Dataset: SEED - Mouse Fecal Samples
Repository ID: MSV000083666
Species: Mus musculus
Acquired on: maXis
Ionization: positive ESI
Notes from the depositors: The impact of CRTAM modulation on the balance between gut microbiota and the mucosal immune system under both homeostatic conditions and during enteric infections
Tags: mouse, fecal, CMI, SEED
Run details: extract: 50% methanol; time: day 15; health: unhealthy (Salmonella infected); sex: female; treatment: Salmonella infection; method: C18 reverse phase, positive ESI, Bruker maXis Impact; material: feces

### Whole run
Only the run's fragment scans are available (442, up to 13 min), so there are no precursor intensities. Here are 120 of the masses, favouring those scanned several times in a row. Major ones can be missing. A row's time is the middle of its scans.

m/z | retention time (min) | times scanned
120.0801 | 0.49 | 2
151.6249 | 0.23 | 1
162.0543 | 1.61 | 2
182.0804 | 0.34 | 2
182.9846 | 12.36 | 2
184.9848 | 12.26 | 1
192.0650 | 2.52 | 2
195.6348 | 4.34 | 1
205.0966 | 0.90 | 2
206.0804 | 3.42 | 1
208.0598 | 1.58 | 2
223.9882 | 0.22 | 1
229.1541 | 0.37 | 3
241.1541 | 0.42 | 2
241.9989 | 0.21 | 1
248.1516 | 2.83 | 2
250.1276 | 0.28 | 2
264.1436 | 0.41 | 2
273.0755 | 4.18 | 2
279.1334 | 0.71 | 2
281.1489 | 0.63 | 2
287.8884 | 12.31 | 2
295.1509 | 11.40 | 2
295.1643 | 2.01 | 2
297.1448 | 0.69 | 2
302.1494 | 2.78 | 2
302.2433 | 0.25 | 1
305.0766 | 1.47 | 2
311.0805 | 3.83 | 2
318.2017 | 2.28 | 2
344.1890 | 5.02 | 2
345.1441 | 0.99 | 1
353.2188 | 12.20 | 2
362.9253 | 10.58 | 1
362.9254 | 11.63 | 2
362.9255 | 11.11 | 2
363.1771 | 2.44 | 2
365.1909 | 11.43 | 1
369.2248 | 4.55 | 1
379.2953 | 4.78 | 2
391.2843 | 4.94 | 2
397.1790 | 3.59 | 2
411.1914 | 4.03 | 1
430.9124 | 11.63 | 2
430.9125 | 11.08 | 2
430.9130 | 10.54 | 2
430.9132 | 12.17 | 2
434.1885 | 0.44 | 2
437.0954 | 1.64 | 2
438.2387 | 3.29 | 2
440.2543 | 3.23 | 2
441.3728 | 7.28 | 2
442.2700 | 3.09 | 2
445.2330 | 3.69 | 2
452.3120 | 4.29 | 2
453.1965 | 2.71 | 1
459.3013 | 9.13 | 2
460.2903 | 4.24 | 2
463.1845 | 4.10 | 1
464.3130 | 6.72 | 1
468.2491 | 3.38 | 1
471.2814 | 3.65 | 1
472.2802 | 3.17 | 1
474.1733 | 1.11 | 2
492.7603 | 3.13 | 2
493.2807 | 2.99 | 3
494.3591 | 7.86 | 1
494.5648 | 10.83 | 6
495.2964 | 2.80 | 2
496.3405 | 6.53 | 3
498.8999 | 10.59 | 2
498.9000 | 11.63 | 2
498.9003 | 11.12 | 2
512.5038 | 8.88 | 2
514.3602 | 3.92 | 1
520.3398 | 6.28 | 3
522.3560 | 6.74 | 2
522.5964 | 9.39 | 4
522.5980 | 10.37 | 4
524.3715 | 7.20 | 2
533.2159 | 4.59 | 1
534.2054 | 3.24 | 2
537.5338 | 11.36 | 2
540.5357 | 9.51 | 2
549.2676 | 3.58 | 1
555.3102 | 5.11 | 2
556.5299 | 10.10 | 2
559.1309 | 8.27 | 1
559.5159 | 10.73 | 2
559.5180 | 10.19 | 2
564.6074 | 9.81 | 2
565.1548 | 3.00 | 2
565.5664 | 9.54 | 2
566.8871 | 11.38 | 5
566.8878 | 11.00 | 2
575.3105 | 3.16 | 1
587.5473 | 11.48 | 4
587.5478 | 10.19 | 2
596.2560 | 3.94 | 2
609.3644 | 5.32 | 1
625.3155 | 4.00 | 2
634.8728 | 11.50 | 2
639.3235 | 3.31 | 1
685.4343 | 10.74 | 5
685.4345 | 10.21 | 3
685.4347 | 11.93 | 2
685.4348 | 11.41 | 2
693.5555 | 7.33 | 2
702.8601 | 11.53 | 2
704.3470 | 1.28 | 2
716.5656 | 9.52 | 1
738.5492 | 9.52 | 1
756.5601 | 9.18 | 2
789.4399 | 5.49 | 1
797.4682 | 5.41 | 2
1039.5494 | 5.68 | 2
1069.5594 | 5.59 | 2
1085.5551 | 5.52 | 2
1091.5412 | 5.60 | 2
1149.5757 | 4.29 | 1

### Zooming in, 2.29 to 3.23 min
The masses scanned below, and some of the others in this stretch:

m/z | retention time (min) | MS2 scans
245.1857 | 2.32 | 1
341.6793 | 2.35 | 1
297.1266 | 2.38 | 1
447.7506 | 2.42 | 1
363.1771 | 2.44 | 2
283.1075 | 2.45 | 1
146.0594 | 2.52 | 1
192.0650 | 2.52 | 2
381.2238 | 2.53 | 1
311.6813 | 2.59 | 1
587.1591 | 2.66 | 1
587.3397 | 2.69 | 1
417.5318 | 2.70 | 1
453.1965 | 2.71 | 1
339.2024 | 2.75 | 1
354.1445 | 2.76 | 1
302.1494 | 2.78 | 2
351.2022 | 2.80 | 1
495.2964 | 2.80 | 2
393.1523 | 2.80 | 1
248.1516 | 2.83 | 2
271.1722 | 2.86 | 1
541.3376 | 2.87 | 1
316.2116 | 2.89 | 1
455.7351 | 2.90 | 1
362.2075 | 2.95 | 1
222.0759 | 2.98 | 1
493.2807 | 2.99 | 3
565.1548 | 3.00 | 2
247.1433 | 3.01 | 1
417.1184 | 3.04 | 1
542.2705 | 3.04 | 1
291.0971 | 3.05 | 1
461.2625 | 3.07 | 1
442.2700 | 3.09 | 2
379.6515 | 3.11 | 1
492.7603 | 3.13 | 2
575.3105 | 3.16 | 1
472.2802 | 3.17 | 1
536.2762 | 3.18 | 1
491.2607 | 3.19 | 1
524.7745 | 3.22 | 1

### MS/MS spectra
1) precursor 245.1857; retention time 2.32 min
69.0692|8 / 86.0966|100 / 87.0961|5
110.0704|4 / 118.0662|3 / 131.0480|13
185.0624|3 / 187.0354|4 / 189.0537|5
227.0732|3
Ion C12H25N2O3+, likely [M+H]+ of C12H24N2O3; structure open. Class: Carboxylic acids and derivatives.
Peak assignments: 69.0692: C5H9+ (loss of C7H16N2O3) | 86.0966: C5H12N+ (loss of C7H13NO3) | 131.0480: C9H7O+

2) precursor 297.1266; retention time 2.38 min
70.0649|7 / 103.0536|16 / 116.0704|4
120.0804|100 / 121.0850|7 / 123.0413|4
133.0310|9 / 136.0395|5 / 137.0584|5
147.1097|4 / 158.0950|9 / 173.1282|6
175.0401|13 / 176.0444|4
Tentatively H-Phe-Met-OH, CSCCC(NC(=O)C(N)Cc1ccccc1)C(=O)O or a related isomer (C14H20N2O3S, [M+H]+). Class: Carboxylic acids and derivatives.
Peak assignments: 70.0649: C4H8N+ | 103.0536: C8H7+ (loss of C6H14N2O3S) | 116.0704: C5H10NO2+ (loss of C9H11NOS) | 120.0804: C8H10N+ (loss of C6H11NO3S) | 133.0310: C5H9O2S+ (loss of C9H12N2O) | 136.0395: C7H6NO2+ (loss of C7H15NOS) | 137.0584: C8H9O2+ (loss of C6H12N2OS) | 158.0950: C11H12N+ (loss of C3H9NO3S) | 173.1282: C8H17N2O2+ (loss of C6H4OS)

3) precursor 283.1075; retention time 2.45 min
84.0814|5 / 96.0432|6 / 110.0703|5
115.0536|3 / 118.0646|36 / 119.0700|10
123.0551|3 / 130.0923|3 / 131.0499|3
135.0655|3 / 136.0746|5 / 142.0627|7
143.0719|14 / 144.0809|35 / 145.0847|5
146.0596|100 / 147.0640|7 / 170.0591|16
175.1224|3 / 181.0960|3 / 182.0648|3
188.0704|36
Ion formula C16H15N2O3+; adduct and structure open.
Peak assignments: 96.0432: C5H6NO+ (loss of C11H9NO2) | 118.0646: C8H8N+ (loss of C8H7NO3) | 136.0746: C8H10NO+ (loss of C8H5NO2) | 143.0719: C10H9N+• | 144.0809: C10H10N+ (loss of C6H5NO3) | 146.0596: C9H8NO+ (loss of C7H7NO2) | 170.0591: C11H8NO+ (loss of C5H7NO2) | 188.0704: C11H10NO2+ (loss of C5H5NO)
Possible structures for C16H15N2O3 [M]+ (probability): O=C(O)C(Cc1c[nH]c2ccccc12)[n+]1cccc(O)c1 (in silico), p=0.23 | other, p=0.77

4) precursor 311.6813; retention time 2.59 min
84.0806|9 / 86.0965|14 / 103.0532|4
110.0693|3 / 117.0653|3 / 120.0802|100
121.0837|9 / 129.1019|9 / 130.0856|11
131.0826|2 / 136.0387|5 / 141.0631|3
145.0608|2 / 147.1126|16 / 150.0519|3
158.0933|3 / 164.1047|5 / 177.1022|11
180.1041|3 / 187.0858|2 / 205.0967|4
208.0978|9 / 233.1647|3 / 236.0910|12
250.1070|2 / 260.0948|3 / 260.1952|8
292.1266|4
Small ions: 86.0965 C5H12N+, 84.0806 C5H10N+.

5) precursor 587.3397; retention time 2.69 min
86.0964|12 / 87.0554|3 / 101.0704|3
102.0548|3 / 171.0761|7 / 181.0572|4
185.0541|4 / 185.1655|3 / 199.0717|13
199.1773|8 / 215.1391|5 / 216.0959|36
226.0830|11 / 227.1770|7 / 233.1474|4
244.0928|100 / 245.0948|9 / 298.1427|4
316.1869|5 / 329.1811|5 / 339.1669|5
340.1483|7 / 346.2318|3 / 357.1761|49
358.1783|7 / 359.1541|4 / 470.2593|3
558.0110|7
Ion C26H47N6O9+, likely [M+H]+ of C26H46N6O9; structure open.
Peak assignments: 86.0964: C5H12N+ | 171.0761: C7H11N2O3+ | 215.1391: C10H19N2O3+ | 216.0959: C8H14N3O4+ | 227.1770: C17H23+ | 244.0928: C9H14N3O5+ | 298.1427: C18H20NO3+ | 340.1483: C15H22N3O6+ | 357.1761: C15H25N4O6+

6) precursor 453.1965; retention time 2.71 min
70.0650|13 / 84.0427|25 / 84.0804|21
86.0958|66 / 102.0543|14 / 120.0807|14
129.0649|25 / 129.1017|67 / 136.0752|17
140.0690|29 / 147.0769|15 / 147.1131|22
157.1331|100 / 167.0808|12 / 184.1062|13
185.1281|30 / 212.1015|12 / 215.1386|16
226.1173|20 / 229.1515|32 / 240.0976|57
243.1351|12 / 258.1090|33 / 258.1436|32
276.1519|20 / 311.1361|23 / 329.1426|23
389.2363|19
Small ions: 129.0649 C5H9N2O2+, 120.0807 C8H10N+, 102.0543 C4H8NO2+, 86.0958 C5H12N+, 84.0804 C5H10N+, 70.0650 C4H8N+.

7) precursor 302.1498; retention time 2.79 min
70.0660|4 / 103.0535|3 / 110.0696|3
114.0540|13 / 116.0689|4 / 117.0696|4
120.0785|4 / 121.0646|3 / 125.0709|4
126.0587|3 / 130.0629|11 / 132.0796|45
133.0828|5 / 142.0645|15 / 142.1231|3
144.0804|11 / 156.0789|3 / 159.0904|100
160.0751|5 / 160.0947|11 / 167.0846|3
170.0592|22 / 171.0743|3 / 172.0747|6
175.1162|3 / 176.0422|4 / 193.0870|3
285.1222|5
Likely trp-pro, NC(Cc1c[nH]c2ccccc12)C(=O)N1CCCC1C(=O)O or a close isomer (C16H19N3O3, [M+H]+). Class: Carboxylic acids and derivatives.
Peak assignments: 114.0540: C5H8NO2+ (loss of C11H12N2O) | 132.0796: C9H10N+ (loss of C7H10N2O3) | 142.0645: C10H8N+ (loss of C6H12N2O3) | 144.0804: C10H10N+ (loss of C6H10N2O3) | 159.0904: C10H11N2+ (loss of C6H9NO3) | 160.0751: C10H10NO+ (loss of C6H10N2O2) | 170.0592: C11H8NO+ (loss of C5H12N2O2) | 172.0747: C11H10NO+ (loss of C5H10N2O2) | 285.1222: C16H17N2O3+ (loss of NH3)

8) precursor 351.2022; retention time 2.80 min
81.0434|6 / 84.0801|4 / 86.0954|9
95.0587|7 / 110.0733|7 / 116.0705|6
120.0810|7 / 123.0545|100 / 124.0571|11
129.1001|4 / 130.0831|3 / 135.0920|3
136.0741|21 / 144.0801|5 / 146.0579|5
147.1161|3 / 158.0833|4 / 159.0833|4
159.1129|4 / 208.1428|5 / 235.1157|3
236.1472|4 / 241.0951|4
Tentative composition C17H27N4O4+.
Peak assignments: 81.0434: C4H5N2+ | 84.0801: C5H10N+ | 86.0954: C5H12N+ | 116.0705: C5H10NO2+ | 120.0810: C8H10N+ | 123.0545: C6H7N2O+ | 144.0801: C10H10N+ | 208.1428: C11H18N3O+ (loss of C6H9NO3)

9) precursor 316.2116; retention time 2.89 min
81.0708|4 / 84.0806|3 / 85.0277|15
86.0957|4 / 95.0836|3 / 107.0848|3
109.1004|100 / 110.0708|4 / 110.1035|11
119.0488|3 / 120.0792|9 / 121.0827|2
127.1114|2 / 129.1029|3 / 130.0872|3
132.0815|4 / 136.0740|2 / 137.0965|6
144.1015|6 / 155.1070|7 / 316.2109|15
Ion formula C16H30NO5+; adduct and structure open. Class: Fatty Acyls.
Peak assignments: 85.0277: C4H5O2+ | 86.0957: C5H12N+ | 109.1004: C8H13+ | 120.0792: C8H10N+ | 137.0965: C9H13O+ (loss of C7H17NO4) | 144.1015: C7H14NO2+ (loss of C9H16O3) | 155.1070: C9H15O2+ (loss of C7H15NO3) | 316.2109: C16H30NO5+ precursor

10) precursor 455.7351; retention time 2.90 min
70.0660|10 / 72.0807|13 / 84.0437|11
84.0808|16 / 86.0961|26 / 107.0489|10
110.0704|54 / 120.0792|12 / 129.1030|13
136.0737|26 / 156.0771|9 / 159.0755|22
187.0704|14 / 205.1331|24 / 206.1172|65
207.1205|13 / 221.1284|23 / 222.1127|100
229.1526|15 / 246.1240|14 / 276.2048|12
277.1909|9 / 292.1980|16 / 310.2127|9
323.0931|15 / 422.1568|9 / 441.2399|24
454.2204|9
Small ions: 159.0755 C6H11N2O3+, 110.0704 C5H8N3+, 86.0961 C5H12N+, 84.0808 C5H10N+, 84.0437 C4H6NO+, 72.0807 C4H10N+.

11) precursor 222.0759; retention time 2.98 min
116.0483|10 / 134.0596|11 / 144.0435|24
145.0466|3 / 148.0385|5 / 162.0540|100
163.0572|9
Ion C11H12NO4+, likely [M+H]+ of C11H11NO4; structure open. Class: Indoles and derivatives.
Peak assignments: 116.0483: C8H6N+ (loss of C3H6O4) | 134.0596: C8H8NO+ (loss of C3H4O3) | 144.0435: C9H6NO+ (loss of C2H6O3) | 148.0385: C8H6NO2+ (loss of C3H6O2) | 162.0540: C9H8NO2+ (loss of C2H4O2)
Possible structures for C11H11NO4 [M+H]+ (probability): 3,5-dihydroxy-3-(2-oxopropyl)-1H-indol-2-one, CC(=O)CC1(O)C(=O)Nc2ccc(O)cc21, p=0.22 | Methyl 5-hydroxyoxindole-3-acetate, COC(=O)CC1C(=O)Nc2ccc(O)cc21, p=0.16 | (7-hydroxy-2-oxo-3,4-dihydro-1H-quinolin-3-yl) acetate, CC(=O)OC1Cc2ccc(O)cc2NC1=O, p=0.03 | other, p=0.59

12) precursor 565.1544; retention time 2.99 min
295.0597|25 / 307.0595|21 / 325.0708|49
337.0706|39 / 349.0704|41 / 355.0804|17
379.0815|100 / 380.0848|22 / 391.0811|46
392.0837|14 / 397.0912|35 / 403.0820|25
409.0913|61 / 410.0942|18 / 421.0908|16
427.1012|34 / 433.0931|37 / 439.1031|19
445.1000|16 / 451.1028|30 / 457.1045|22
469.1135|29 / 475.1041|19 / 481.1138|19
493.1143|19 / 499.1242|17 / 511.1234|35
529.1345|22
Ion formula C26H29O14+; adduct and structure open. Class: Flavonoids.
Peak assignments: 295.0597: C17H11O5+ | 307.0595: C18H11O5+ | 325.0708: C18H13O6+ | 337.0706: C19H13O6+ | 355.0804: C19H15O7+ | 397.0912: C21H17O8+ (loss of C5H12O6) | 403.0820: C23H15O7+ | 421.0908: C23H17O8+ | 427.1012: C22H19O9+ (loss of C4H10O5) | 433.0931: C17H21O13+ (loss of C9H8O) | 439.1031: C23H19O9+ | 451.1028: C24H19O9+ | 469.1135: C24H21O10+ | 475.1041: C19H23O14+ (loss of C7H6) | 481.1138: C25H21O10+ | 493.1143: C26H21O10+ | 499.1242: C25H23O11+ | 511.1234: C26H23O11+ (loss of 3 H2O) | 529.1345: C26H25O12+ (loss of 2 H2O)

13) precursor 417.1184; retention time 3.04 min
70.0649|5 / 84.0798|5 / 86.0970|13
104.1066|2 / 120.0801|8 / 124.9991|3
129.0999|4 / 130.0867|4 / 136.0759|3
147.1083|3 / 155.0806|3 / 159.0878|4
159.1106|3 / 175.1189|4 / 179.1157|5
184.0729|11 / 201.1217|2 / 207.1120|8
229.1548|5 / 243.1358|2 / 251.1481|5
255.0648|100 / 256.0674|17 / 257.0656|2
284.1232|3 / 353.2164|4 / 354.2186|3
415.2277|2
Mass differences fit C6H10O5 to 255.0648. Small ions: 120.0801 C8H10N+, 86.0970 C5H12N+, 84.0798 C5H10N+.

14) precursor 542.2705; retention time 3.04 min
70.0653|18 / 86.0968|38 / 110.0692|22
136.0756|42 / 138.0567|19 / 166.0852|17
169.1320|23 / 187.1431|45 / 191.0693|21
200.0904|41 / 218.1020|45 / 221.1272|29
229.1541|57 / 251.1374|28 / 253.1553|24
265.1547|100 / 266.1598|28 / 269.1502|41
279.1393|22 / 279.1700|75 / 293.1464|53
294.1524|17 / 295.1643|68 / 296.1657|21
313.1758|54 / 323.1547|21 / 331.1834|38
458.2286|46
Ion C25H40N3O10+, likely [M+H]+ of C25H39N3O10; structure open. Class: Carboxylic acids and derivatives.
Peak assignments: 70.0653: C4H8N+ | 86.0968: C5H12N+ | 136.0756: C8H10NO+ | 166.0852: C9H12NO2+ | 169.1320: C9H17N2O+ | 187.1431: C9H19N2O2+ | 191.0693: C11H11O3+ | 200.0904: C9H14NO4+ | 218.1020: C9H16NO5+ | 221.1272: C12H17N2O2+ | 229.1541: C11H21N2O3+ | 251.1374: C13H19N2O3+ | 253.1553: C13H21N2O3+ | 265.1547: C14H21N2O3+ | 279.1700: C15H23N2O3+ | 295.1643: C15H23N2O4+ | 313.1758: C15H25N2O5+ | 331.1834: C15H27N2O6+ | 458.2286: C24H32N3O6+
Possible structures for C25H39N3O10 [M+H]+ (probability): CC(C)CC(NC(=O)C(NCC(=O)C(O)C(O)C(O)CO)C(C)O)C(=O)NC(Cc1ccccc1)C(=O)O (in silico), p=0.18 | CCC(C)C(NC(=O)C(NCC(=O)C(O)C(O)C(O)CO)C(C)O)C(=O)NC(Cc1ccccc1)C(=O)O (in silico), p=0.03 | other, p=0.79

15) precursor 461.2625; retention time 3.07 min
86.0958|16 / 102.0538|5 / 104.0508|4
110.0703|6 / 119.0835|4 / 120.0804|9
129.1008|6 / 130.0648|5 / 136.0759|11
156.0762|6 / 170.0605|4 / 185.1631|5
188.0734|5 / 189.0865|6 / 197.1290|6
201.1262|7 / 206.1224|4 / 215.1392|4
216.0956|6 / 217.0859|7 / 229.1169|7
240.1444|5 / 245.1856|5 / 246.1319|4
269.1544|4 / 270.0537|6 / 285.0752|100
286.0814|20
Small ions: 136.0759 C8H10NO+, 130.0648 C9H8N+, 120.0804 C8H10N+, 110.0703 C5H8N3+, 86.0958 C5H12N+.

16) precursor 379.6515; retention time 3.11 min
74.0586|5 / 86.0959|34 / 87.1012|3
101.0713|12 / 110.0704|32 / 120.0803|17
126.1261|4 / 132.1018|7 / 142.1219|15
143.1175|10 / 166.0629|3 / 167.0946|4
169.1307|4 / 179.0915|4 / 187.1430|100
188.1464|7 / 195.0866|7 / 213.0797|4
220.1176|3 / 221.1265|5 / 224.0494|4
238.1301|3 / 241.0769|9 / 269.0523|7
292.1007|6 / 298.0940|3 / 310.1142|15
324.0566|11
Small ions: 132.1018 C6H14NO2+, 120.0803 C8H10N+, 110.0704 C5H8N3+, 101.0713 C4H9N2O+, 86.0959 C5H12N+.

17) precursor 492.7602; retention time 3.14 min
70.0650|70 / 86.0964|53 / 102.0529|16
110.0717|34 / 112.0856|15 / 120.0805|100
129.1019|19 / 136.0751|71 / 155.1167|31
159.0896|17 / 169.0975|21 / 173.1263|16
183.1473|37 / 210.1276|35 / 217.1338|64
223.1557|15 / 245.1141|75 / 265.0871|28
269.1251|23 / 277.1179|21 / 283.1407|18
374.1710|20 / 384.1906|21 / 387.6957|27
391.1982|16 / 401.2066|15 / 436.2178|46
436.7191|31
Small ions: 120.0805 C8H10N+, 86.0964 C5H12N+, 70.0650 C4H8N+.

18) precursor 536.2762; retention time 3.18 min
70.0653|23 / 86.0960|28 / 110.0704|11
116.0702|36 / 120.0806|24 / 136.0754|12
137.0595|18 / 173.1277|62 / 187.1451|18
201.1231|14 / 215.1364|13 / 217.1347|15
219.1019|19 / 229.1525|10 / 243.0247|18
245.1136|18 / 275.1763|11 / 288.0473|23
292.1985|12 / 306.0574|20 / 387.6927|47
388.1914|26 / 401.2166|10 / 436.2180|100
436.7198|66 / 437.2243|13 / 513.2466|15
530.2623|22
Small ions: 120.0806 C8H10N+, 116.0702 C5H10NO2+, 86.0960 C5H12N+, 70.0653 C4H8N+.

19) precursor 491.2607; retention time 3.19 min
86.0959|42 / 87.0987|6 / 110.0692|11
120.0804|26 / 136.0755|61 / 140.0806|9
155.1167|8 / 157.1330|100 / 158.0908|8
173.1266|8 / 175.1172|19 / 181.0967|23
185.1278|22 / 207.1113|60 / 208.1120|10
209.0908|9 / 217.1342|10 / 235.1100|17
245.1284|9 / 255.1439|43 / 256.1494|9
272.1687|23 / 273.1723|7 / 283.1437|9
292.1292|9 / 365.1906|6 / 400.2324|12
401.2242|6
Small ions: 140.0806 C6H10N3O+, 136.0755 C8H10NO+, 120.0804 C8H10N+, 86.0959 C5H12N+.

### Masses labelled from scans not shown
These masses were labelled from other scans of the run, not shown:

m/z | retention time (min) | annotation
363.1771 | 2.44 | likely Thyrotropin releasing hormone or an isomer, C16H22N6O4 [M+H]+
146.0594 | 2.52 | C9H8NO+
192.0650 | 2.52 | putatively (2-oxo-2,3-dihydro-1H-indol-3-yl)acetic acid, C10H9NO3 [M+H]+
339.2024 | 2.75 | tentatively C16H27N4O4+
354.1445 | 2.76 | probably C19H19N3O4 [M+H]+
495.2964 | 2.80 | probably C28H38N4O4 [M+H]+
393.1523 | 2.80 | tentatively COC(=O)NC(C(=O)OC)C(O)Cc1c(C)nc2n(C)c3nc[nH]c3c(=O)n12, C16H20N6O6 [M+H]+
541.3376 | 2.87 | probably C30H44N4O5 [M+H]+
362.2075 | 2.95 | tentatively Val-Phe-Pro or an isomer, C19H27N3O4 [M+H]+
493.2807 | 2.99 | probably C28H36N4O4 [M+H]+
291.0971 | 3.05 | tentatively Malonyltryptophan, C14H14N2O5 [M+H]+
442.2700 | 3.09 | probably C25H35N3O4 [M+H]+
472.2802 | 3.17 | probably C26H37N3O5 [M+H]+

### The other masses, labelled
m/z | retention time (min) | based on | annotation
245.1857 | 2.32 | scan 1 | probably C12H24N2O3 [M+H]+
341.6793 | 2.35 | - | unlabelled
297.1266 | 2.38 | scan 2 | tentatively H-Phe-Met-OH or an isomer, C14H20N2O3S [M+H]+
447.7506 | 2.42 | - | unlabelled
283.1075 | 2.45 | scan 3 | C16H15N2O3+
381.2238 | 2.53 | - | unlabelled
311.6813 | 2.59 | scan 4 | unlabelled
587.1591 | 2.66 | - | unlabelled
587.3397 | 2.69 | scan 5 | probably C26H46N6O9 [M+H]+
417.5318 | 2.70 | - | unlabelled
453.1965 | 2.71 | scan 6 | unlabelled
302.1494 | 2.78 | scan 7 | likely trp-pro or an isomer, C16H19N3O3 [M+H]+
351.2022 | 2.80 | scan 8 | tentatively C17H27N4O4+
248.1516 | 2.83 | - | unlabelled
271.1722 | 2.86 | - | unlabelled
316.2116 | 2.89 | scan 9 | C16H30NO5+
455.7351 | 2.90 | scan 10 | unlabelled
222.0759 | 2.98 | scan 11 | probably C11H11NO4 [M+H]+
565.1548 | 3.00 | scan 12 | C26H29O14+
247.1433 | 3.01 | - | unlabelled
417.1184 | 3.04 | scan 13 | unlabelled
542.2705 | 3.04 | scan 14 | probably C25H39N3O10 [M+H]+
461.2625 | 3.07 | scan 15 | unlabelled
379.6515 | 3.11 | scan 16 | unlabelled
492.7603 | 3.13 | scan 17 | unlabelled
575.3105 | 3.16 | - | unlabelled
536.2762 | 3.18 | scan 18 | unlabelled
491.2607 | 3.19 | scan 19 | unlabelled
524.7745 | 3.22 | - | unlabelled